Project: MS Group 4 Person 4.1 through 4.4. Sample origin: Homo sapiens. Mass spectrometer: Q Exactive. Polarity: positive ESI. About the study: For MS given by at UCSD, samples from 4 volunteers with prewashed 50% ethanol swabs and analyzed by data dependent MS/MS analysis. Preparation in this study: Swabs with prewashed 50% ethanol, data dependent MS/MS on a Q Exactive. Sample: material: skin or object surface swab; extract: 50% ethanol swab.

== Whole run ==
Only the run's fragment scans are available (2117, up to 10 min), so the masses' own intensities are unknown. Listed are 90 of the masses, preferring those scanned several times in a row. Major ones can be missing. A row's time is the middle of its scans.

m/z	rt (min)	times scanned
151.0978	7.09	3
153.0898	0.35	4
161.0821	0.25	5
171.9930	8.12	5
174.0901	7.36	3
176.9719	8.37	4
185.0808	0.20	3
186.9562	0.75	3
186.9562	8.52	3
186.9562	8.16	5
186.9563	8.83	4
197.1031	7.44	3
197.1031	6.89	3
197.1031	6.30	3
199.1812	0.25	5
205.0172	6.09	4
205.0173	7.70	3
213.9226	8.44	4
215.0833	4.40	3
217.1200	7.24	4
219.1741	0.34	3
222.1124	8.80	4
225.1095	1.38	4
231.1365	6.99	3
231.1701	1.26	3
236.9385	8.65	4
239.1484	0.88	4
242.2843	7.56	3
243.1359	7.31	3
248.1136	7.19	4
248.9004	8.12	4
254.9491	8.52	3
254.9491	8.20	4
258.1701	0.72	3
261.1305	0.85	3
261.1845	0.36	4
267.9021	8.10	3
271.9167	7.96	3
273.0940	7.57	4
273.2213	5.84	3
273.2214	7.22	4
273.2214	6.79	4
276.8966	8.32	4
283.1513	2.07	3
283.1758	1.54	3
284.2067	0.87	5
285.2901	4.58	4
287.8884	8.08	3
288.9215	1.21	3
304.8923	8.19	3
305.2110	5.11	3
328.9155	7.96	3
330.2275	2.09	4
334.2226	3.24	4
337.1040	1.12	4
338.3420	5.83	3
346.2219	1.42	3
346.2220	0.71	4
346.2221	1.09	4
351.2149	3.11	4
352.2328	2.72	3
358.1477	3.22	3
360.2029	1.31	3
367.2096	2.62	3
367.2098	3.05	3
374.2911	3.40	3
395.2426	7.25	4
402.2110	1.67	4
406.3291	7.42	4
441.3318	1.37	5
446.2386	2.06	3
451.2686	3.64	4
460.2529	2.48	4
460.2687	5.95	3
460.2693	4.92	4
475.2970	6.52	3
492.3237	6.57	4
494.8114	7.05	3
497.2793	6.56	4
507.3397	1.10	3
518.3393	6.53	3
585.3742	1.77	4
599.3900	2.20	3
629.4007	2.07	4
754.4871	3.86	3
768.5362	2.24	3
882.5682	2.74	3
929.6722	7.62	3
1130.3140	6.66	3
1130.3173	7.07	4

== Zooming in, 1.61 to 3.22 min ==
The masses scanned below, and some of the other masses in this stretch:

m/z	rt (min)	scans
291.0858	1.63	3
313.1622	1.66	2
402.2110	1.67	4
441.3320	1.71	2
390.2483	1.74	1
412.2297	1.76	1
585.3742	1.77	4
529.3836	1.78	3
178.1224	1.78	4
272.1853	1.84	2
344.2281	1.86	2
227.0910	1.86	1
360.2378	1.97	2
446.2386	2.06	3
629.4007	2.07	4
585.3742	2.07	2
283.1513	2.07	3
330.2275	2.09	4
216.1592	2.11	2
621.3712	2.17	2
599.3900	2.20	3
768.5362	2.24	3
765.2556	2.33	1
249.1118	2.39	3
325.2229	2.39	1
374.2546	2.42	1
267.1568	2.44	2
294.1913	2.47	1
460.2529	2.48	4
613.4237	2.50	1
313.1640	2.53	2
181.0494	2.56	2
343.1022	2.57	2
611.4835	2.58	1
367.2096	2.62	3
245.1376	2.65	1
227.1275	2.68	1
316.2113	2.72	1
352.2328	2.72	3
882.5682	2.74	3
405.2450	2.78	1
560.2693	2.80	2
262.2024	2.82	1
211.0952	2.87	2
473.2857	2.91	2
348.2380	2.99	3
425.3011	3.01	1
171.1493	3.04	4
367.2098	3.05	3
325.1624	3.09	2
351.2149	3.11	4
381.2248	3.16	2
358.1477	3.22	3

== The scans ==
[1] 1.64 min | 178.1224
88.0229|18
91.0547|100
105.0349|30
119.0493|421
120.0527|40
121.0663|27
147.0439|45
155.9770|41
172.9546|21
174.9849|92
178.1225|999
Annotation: Ion formula C11H16NO+; adduct and structure open.

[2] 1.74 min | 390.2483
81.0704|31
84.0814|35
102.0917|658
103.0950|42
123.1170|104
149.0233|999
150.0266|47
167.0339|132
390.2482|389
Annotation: Likely formula C19H35NO7 ([M+H]+, ion C19H36NO7+).
Possible structures for C19H35NO7 [M+H]+ (probability): 0.16 CC1(C)CC(OC(=O)CCC(=O)OCCOCCO)CC(C)(C)N1CCO (in silico); 0.84 not listed

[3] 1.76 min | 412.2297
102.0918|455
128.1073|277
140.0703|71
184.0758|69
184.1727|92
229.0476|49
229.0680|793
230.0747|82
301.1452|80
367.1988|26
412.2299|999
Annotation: Comes out with scan 2, and together they fit one molecule, C19H35NO7, as [M+H]+ there and [M+Na]+ here. So this ion is probably C19H35NNaO7+.

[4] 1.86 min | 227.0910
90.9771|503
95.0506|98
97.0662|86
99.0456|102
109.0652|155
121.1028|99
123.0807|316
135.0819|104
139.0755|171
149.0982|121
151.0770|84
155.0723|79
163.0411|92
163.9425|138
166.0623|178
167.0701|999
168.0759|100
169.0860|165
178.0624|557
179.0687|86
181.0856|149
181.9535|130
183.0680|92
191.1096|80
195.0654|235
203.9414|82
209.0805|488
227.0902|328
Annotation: Neutral losses: H2O to 209.0805, CH4O to 195.0654, CH2O2 to 181.0856, C2H4O2 to 167.0701. Assigned product ions: 209.0805 C11H13O4+, 195.0654 C10H11O4+, 167.0701 C9H11O3+, 123.0807 C8H11O+. Likely formula C11H14O5 ([M+H]+, ion C11H15O5+).

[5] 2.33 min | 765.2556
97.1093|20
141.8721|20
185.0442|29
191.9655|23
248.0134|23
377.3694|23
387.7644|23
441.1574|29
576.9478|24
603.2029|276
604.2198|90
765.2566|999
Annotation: Neutral losses: C6H10O5 to 603.2029. Tentative composition C34H46NaO18+. A better scan would help confirm this.

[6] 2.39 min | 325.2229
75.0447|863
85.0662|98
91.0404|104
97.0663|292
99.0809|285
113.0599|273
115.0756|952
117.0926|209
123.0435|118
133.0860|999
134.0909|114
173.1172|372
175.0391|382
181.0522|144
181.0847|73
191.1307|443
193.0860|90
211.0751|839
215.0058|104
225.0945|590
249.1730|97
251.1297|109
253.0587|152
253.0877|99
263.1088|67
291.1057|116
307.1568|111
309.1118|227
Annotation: Small ions: 133.0860 C6H13O3+, 115.0756 C6H11O2+, 113.0599 C6H9O2+, 99.0809 C6H11O+, 75.0447 C3H7O2+. Ranked ion formulas (unconfirmed): C15H33O7+ 0.21; C16H29N4O3+ 0.13.

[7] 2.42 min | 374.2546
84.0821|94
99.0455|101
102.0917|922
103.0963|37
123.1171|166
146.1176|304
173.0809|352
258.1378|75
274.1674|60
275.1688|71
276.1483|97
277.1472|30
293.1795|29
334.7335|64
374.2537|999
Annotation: Small ions: 146.1176 C7H16NO2+, 123.1171 C9H15+, 102.0917 C5H12NO+. Ranked ion formulas (unconfirmed): C19H36NO6+ 0.17.

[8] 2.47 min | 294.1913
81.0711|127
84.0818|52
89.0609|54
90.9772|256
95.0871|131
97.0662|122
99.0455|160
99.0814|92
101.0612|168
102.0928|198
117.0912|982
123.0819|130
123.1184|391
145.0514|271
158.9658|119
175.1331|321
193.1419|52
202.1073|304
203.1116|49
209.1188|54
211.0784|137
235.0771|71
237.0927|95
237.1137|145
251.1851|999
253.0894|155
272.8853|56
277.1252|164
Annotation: Neutral losses: HNCO to 251.1851. Tentative composition C13H28NO6+. This spectrum alone may not be enough to confirm it.

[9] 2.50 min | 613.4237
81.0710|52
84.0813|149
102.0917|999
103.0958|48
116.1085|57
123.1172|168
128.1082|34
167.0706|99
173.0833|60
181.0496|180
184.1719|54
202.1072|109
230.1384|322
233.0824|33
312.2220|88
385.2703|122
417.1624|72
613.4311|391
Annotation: Small ions: 123.1172 C9H15+, 102.0917 C5H12NO+, 84.0813 C5H10N+.

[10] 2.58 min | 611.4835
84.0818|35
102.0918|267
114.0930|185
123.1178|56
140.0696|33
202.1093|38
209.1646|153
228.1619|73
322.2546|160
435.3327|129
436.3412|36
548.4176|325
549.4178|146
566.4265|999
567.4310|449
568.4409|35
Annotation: Neutral losses: C2H7N to 566.4265. Small ions: 123.1178 C9H15+, 102.0918 C5H12NO+.

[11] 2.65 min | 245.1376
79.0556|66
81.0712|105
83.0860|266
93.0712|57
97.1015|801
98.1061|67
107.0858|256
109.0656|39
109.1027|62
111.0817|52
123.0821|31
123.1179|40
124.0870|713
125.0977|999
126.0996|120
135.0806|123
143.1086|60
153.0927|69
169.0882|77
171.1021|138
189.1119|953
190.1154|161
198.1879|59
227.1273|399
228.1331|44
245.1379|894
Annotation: Neutral losses: H2O to 227.1273, C6H10O5 to 83.0860. Ion formula C12H21O5+; adduct and structure open. This ion alone may not settle the call.

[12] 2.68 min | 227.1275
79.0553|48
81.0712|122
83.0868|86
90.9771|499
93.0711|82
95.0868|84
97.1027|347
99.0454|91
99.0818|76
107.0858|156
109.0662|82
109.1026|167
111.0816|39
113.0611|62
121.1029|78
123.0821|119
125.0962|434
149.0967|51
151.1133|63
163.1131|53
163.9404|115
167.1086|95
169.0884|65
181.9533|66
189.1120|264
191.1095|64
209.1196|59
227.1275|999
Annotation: Ion formula C12H19O4+; adduct and structure open. A better scan would help confirm this.

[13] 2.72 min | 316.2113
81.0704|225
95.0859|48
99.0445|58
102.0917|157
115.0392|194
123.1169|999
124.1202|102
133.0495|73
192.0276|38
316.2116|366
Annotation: Fragment formulas: 123.1169 C9H15+, 81.0704 C6H9+. Likely formula C16H29NO5 ([M+H]+, ion C16H30NO5+).
Possible structures for C16H29NO5 [M+H]+ (probability): 0.16 COC(=O)CCC(=O)OC1CC(C)(C)N(CCO)C(C)(C)C1 (in silico); 0.06 COC(=O)CCC(=O)OCCN1C(C)(C)CC(O)CC1(C)C; 0.78 not listed

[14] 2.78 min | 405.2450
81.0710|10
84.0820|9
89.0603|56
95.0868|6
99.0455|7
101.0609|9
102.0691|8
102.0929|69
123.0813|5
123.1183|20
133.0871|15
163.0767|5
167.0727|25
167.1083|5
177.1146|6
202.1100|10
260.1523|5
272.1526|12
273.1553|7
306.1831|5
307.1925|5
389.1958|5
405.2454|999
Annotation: Small ions: 123.0813 C8H11O+, 89.0603 C4H9O2+.

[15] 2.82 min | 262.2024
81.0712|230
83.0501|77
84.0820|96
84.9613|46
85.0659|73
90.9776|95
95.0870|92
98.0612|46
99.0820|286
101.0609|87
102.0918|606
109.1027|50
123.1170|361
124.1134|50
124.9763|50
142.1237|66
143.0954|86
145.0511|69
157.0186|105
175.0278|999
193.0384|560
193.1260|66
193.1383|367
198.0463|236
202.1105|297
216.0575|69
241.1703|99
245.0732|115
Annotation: Small ions: 102.0918 C5H12NO+.

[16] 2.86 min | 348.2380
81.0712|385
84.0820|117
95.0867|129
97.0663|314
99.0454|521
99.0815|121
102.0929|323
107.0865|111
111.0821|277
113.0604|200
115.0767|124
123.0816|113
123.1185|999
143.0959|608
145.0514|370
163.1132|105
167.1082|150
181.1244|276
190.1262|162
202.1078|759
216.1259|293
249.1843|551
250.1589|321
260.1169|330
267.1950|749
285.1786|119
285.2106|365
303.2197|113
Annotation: Small ions: 145.0514 C7H5N4+, 113.0604 C6H9O2+, 107.0865 C8H11+.

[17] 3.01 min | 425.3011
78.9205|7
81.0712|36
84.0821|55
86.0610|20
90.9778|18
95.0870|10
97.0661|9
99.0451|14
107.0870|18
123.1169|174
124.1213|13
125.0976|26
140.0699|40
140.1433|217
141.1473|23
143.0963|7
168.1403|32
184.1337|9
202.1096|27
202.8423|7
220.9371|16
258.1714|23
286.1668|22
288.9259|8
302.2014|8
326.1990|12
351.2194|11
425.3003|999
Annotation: Small ions: 140.1433 C9H18N+, 123.1169 C9H15+. Ranked ion formulas (unconfirmed): C23H41N2O5+ 0.14.

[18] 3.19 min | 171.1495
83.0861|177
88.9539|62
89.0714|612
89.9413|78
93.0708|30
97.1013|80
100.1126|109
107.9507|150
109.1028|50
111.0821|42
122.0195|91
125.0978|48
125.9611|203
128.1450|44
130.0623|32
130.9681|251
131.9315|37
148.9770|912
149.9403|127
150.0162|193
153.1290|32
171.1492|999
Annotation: Tentative composition C9H19N2O+.

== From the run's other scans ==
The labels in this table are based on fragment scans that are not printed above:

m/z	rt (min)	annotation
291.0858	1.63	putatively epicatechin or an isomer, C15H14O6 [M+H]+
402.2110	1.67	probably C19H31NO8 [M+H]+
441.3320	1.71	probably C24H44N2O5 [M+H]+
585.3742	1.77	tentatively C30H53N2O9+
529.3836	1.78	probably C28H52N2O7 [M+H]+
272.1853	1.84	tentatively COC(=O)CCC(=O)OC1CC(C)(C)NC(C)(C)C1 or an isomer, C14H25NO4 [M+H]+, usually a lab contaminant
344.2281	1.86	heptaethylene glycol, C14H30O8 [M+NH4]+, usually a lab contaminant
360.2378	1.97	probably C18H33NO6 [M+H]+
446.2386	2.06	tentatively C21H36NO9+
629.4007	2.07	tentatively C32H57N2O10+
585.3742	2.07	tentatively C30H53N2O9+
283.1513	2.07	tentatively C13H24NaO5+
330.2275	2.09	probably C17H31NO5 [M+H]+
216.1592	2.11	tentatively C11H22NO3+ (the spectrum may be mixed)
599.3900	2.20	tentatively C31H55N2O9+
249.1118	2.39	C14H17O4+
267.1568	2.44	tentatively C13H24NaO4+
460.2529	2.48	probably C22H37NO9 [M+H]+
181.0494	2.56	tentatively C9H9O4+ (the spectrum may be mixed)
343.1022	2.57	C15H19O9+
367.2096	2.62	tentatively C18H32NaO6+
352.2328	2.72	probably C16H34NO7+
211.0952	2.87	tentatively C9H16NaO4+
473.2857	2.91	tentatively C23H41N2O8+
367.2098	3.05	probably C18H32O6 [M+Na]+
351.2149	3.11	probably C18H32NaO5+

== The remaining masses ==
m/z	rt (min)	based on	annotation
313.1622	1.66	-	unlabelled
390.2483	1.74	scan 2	probably C19H35NO7 [M+H]+
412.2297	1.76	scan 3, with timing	probably [M+Na]+ of the molecule that gives 390.2483 (C19H35NO7)
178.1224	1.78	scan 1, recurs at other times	C11H16NO+ (perhaps background, or a peak's tail)
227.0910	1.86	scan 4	probably C11H14O5 [M+H]+
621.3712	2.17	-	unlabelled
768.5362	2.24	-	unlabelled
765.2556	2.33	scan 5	tentatively C34H46NaO18+
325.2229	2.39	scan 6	unlabelled
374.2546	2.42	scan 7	unlabelled
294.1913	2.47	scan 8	tentatively C13H28NO6+
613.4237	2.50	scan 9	unlabelled
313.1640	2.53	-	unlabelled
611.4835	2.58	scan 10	unlabelled
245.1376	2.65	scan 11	probably C12H21O5+
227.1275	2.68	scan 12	probably C12H19O4+
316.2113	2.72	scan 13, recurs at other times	probably C16H29NO5 [M+H]+ (perhaps background, or a peak's tail)
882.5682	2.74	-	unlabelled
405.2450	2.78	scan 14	unlabelled
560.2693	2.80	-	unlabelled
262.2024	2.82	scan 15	unlabelled
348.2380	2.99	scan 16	unlabelled
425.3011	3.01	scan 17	unlabelled
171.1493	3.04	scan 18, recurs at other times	tentatively C9H19N2O+ (perhaps background, or a peak's tail)
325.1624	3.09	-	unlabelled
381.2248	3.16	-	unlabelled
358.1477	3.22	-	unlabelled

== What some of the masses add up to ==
- At 1.74 min, 2 masses probably come from one molecule, C19H35NO7: 390.2483 [M+H]+ and 412.2297 [M+Na]+.